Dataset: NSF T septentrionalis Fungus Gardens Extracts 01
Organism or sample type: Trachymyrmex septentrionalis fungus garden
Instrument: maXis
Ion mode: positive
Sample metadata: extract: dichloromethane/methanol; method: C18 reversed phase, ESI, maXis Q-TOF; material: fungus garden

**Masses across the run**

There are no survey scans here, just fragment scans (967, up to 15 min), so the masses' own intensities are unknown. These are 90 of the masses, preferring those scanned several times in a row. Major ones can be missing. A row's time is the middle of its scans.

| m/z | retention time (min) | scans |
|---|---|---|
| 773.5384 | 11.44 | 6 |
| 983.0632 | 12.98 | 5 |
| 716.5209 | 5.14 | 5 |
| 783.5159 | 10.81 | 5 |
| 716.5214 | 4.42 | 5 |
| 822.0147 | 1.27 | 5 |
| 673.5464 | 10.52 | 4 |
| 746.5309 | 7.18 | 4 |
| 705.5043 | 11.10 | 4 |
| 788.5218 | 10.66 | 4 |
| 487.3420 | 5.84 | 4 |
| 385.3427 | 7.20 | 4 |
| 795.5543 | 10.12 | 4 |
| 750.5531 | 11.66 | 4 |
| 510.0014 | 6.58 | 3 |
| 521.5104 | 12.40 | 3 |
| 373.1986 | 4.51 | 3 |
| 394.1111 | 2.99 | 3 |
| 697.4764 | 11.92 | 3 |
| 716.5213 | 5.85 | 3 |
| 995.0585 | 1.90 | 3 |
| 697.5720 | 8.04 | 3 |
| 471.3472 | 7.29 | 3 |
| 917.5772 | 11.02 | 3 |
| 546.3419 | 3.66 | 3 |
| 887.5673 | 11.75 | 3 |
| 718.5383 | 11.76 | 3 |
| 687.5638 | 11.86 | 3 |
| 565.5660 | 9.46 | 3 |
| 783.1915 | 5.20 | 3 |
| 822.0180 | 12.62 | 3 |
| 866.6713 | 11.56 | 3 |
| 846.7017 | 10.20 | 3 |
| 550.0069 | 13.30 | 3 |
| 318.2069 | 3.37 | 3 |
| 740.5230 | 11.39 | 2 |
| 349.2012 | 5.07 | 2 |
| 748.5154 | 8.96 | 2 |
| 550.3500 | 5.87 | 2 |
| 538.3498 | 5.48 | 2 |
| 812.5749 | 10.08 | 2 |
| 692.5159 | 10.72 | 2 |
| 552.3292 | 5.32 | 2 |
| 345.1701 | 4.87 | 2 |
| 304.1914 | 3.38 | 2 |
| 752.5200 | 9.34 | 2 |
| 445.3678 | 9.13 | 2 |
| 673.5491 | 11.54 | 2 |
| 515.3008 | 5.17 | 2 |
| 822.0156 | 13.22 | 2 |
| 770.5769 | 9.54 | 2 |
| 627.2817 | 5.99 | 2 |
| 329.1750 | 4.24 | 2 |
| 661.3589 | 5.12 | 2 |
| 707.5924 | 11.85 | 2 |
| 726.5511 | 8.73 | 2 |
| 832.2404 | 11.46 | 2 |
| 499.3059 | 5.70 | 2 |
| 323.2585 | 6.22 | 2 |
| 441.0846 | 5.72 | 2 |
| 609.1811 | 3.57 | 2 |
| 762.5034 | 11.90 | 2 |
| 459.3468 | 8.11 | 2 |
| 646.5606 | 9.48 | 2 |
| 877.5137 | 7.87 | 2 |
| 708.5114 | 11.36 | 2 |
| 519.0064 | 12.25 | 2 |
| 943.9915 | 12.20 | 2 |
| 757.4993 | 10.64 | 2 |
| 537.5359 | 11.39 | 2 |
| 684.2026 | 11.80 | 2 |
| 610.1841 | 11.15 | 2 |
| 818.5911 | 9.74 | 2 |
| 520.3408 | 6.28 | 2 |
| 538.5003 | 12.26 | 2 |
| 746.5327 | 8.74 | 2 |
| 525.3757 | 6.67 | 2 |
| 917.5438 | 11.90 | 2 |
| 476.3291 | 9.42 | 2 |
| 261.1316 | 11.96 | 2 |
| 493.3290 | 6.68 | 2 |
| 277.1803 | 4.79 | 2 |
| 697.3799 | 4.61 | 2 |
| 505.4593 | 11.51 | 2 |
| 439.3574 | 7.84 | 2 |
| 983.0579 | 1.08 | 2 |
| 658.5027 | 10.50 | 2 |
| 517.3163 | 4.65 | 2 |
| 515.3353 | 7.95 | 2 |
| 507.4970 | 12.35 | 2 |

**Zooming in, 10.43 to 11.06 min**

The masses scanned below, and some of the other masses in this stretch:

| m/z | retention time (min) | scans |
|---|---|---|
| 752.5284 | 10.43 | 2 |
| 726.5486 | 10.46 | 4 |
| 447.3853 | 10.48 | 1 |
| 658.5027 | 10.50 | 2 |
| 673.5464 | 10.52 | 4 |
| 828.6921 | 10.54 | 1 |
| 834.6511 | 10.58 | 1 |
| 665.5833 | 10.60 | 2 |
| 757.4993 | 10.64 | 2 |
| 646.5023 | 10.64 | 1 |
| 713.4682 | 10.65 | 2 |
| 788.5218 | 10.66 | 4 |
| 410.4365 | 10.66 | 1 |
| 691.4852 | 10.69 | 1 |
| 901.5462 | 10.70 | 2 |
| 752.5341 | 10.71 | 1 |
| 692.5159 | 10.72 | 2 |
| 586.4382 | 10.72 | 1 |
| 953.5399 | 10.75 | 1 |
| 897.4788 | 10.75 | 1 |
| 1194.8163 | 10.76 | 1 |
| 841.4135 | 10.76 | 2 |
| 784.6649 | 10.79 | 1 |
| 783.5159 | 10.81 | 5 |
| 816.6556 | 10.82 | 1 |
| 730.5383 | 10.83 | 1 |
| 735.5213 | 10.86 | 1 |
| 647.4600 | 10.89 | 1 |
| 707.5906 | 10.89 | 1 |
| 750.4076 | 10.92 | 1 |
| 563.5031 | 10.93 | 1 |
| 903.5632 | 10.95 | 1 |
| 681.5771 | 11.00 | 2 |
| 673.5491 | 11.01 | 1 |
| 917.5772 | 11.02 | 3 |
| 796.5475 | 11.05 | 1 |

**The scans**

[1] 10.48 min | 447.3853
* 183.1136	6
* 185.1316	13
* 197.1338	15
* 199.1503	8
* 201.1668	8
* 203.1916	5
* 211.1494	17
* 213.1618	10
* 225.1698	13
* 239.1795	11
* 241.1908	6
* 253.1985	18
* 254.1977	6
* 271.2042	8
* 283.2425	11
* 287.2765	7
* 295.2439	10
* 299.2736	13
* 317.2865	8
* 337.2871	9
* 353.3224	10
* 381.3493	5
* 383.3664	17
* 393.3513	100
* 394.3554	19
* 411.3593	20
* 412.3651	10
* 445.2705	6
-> Tentative composition C29H51O3+. This scan alone may not settle the call.
Chance of each structure for C29H50O3 [M+H]+:
- 3,7,16-Trihydroxystigmast-5-ene, CCC(CCC(C)C1C(O)CC2C3C(O)C=C4CC(O)CCC4(C)C3CCC21C)C(C)C, p=9%
- CC(CCC(C)C1C(O)CC2C3CCC4CC(O)CCC4(C)C3CC(O)C21C)C1CC1C, p=4%
- not listed, p=87%

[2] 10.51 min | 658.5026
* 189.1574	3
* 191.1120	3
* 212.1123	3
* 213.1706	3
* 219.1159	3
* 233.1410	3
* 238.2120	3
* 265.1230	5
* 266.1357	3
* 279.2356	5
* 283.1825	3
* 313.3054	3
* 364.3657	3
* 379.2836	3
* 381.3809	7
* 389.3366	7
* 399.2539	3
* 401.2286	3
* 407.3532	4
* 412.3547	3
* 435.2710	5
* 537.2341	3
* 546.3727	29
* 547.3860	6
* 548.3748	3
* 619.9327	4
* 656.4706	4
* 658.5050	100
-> Tentative composition C38H69NNaO6+. This ion alone may not settle the call.

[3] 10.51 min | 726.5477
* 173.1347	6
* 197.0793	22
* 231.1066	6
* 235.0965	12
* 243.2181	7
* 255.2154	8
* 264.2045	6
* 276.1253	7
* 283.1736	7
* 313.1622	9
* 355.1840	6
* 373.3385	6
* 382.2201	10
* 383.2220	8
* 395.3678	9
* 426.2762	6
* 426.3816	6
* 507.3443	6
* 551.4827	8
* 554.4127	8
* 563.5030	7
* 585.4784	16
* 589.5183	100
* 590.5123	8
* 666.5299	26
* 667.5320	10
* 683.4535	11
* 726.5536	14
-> Tentative composition C41H76NO9+. This scan alone may not settle the call.

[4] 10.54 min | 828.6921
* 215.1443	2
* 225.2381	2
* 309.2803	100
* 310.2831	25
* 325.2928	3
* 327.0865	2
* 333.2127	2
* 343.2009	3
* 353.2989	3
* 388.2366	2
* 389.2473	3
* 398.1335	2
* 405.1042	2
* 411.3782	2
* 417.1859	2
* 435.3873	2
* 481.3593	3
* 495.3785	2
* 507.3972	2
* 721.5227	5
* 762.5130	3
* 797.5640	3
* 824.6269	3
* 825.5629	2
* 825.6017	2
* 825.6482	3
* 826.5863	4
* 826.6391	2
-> The ion is C48H94NO9+. This scan alone may not settle the call.

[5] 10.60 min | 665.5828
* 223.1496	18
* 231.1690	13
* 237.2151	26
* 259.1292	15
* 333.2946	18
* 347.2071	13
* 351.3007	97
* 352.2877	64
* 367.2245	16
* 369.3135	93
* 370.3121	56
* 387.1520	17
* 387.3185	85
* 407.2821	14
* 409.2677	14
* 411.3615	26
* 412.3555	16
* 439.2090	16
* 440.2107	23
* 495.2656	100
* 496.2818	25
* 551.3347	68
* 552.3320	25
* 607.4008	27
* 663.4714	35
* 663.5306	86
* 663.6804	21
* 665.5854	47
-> Tentative composition C40H77N2O5+. This scan alone may not settle the call. Much of the strong signal is not assigned to this ion.

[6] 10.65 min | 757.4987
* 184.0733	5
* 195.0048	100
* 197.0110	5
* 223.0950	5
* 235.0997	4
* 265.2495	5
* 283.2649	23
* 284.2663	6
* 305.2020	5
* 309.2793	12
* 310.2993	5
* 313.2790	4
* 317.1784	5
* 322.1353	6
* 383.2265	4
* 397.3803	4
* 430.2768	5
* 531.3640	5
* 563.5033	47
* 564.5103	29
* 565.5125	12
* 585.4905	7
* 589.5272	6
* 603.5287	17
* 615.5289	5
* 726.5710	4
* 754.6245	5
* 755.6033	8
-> Fragments: 603.5287 C37H72NaO4+, 563.5033 C36H67O4+. Tentative composition C39H75NaO10P+.

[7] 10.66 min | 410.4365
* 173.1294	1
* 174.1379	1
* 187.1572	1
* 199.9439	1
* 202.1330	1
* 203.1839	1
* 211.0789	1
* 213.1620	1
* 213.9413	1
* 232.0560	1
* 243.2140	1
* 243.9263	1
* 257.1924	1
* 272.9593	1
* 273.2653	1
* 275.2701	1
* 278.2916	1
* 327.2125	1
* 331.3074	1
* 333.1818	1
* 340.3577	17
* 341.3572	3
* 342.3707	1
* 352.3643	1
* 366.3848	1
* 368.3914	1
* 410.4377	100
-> Likely formula C27H55NO ([M+H]+, ion C27H56NO+). Class: Fatty Acyls. This scan alone may not settle the call.
Chance of each structure for C27H55NO [M+H]+:
- N-nonyloctadecanamide, CCCCCCCCCCCCCCCCCC(=O)NCCCCCCCCC, p=12%
- N-(7-methyloctyl)octadecanamide, CCCCCCCCCCCCCCCCCC(=O)NCCCCCCC(C)C, p=4%
- not listed, p=84%

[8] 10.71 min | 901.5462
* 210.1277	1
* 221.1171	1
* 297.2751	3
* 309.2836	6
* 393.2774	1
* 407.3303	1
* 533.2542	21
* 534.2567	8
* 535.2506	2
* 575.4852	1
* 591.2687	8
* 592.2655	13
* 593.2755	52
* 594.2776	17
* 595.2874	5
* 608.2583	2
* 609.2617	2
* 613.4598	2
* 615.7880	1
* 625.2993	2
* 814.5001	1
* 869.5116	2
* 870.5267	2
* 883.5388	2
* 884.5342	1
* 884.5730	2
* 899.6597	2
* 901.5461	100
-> Tentative composition C55H73N4O7+.

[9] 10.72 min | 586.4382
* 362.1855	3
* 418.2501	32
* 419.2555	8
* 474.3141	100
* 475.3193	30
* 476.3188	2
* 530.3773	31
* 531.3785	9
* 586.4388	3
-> Losses from the precursor: C4H8 to 530.3773. Likely formula C36H60NO3P ([M+H]+, ion C36H61NO3P+).
Chance of each structure for C36H60NO3P [M+H]+:
- CCCCN(CCCC)P(=O)(Oc1ccc(C(C)(C)C)cc1C(C)(C)C)Oc1ccc(C(C)(C)C)cc1C(C)(C)C (in silico), p=11%
- CC(C)(C)c1cc(C(C)(C)C)c(OP(N)(=O)Oc2c(C(C)(C)C)cc(C(C)(C)C)cc2C(C)(C)C)c(C(C)(C)C)c1 (in silico), p=3%
- not listed, p=86%

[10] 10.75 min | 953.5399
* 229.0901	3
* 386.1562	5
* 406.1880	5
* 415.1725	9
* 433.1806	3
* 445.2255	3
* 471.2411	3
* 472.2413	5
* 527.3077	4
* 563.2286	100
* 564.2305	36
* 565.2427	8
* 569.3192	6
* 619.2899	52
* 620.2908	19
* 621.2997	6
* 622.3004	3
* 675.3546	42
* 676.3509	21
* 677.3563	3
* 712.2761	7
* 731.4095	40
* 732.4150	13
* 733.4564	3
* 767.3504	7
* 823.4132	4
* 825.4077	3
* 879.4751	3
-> Tentative composition C56H74N4NaO8+. This ion alone may not settle the call.

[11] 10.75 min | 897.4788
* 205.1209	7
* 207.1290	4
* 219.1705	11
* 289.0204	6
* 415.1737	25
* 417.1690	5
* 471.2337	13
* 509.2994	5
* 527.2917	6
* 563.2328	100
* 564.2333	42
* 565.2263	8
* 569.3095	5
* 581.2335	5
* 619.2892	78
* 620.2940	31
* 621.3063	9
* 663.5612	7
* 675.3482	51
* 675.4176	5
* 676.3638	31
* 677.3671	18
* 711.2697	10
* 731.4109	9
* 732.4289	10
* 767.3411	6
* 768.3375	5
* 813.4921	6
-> Tentative composition C53H69O12+.

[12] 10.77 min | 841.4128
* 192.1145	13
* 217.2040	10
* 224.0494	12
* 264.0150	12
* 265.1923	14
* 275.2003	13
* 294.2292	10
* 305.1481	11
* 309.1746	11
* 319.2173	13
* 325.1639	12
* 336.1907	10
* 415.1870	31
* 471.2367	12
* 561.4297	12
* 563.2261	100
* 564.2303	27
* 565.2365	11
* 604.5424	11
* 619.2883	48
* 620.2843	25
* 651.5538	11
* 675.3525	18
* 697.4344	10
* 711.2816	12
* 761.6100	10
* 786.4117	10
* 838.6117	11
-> [M+H]+ of C49H60O12; best candidate, uncertain: CC(C)(C)c1cc(CCC(=O)OCC(COC(=O)CCc2ccc(O)cc2)(COC(=O)CCc2ccc(O)cc2)COC(=O)CCc2ccc(O)cc2)cc(C(C)(C)C)c1O. Class: Carboxylic acids and derivatives. This scan alone may not settle the call.
Chance of each structure for C49H60O12 [M+H]+:
- CC(C)(C)c1cc(CCC(=O)OCC(COC(=O)CCc2ccc(O)cc2)(COC(=O)CCc2ccc(O)cc2)COC(=O)CCc2ccc(O)cc2)cc(C(C)(C)C)c1O, p=59%
- not listed, p=41%

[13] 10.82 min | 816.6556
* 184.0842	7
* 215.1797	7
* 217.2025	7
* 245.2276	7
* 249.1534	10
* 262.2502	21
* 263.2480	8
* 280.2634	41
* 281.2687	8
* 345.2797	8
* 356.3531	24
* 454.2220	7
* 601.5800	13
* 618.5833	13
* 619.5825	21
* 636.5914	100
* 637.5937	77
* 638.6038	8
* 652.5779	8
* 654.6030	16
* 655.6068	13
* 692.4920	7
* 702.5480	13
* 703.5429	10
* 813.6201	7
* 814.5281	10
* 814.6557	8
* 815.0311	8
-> Losses from the precursor: C6H10O5 to 654.6030, C6H12O6 to 636.5914. A weak lead: HexCer 40:1;O4, C46H89NO10, [M+H]+.

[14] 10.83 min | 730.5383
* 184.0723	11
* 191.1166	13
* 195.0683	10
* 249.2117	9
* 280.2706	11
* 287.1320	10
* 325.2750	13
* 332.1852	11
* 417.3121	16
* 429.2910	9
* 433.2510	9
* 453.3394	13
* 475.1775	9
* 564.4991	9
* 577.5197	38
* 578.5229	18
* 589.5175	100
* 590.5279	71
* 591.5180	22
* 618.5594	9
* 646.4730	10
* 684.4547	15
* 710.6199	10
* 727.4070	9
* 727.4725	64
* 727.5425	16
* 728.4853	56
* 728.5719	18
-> Losses from the precursor: C2H8NO4P to 589.5175. The ion is C40H77NO8P+.

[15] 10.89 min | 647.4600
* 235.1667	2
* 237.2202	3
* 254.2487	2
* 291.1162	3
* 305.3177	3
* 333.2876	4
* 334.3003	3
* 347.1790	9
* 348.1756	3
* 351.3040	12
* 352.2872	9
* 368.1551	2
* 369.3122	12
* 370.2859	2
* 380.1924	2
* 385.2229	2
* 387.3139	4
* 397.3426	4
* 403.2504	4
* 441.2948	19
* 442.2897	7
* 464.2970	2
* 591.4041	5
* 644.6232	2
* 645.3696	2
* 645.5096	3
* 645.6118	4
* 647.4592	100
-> Tentative composition C42H64O3P+. This scan alone may not settle the call.

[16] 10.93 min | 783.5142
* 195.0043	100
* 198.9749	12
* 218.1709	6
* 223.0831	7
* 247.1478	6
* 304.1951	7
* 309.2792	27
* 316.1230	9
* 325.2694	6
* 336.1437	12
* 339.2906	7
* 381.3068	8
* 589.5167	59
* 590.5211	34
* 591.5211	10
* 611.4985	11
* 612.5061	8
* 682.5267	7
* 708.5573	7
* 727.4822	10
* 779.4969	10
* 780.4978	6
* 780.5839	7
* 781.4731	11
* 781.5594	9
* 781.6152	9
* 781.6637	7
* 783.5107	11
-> Tentative composition C41H77NaO10P+.

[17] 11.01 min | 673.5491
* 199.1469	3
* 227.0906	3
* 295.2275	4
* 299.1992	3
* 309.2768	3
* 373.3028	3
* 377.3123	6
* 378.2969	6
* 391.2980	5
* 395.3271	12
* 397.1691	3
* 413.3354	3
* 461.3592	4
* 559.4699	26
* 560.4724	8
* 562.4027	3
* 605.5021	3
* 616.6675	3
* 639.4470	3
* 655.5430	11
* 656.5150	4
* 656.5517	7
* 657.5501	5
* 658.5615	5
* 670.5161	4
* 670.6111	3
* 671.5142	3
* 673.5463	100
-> The ion is C39H74N2NaO5+. This ion alone may not settle the call.

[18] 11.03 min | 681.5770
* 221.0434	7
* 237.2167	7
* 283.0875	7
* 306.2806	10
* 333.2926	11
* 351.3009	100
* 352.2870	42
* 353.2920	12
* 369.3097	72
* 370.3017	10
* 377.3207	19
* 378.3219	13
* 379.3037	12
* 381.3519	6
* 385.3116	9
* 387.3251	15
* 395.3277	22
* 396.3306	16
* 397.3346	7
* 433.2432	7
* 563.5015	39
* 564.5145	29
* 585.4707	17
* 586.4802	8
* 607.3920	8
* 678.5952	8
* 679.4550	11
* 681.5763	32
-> Tentative composition C40H77N2O6+.
Chance of each structure for C40H76N2O6 [M+H]+:
- CCCCCCCCCCCCCC(CC(=O)NC(CCCN)C(=O)O)OC(=O)C(O)CCCCCCCCC1CC1CCCCCC, p=18%
- CCCCCCCCCCCCCC(CC(=O)NC(CCCN)C(=O)O)OC(=O)CC(O)CCCCCCCC1CC1CCCCCC, p=6%
- not listed, p=76%

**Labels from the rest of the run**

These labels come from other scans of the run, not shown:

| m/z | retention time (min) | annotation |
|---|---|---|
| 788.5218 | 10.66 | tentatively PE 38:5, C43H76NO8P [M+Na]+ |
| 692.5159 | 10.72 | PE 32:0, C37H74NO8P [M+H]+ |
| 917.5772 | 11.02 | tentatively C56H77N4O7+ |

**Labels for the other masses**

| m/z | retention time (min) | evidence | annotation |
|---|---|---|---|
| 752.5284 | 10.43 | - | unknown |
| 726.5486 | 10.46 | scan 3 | tentatively C41H76NO9+ |
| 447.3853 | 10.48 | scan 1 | tentatively C29H51O3+ |
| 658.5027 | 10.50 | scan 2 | tentatively C38H69NNaO6+ |
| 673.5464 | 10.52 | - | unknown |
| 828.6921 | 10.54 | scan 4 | probably C48H94NO9+ |
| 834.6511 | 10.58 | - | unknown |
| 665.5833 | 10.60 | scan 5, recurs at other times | tentatively C40H77N2O5+ (the spectrum may be mixed) (perhaps background, or a peak's tail) |
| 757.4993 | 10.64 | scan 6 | tentatively C39H75NaO10P+ |
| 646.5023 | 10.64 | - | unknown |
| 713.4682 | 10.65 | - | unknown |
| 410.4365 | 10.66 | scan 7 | probably C27H55NO [M+H]+ |
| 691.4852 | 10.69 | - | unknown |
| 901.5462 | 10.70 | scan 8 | tentatively C55H73N4O7+ |
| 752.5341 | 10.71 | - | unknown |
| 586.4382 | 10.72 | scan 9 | probably C36H60NO3P [M+H]+ |
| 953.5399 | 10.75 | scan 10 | tentatively C56H74N4NaO8+ |
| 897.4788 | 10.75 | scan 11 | tentatively C53H69O12+ |
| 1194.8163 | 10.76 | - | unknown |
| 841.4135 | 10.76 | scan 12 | tentatively CC(C)(C)c1cc(CCC(=O)OCC(COC(=O)CCc2ccc(O)cc2)(COC(=O)CCc2ccc(O)cc2)COC(=O)CCc2ccc(O)cc2)cc(C(C)(C)C)c1O, C49H60O12 [M+H]+, usually a lab contaminant |
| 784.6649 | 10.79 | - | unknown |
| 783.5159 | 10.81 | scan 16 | tentatively C41H77NaO10P+ |
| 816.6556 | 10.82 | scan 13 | tentatively HexCer 40:1;O4, C46H89NO10 [M+H]+ |
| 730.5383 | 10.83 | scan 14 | probably C40H77NO8P+ |
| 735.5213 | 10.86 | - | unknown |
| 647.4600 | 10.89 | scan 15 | tentatively C42H64O3P+ |
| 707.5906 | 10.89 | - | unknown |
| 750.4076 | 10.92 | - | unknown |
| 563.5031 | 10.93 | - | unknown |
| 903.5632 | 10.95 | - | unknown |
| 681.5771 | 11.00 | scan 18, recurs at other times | tentatively C40H77N2O6+ (perhaps background, or a peak's tail) |
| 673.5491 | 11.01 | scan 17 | probably C39H74N2NaO5+ |
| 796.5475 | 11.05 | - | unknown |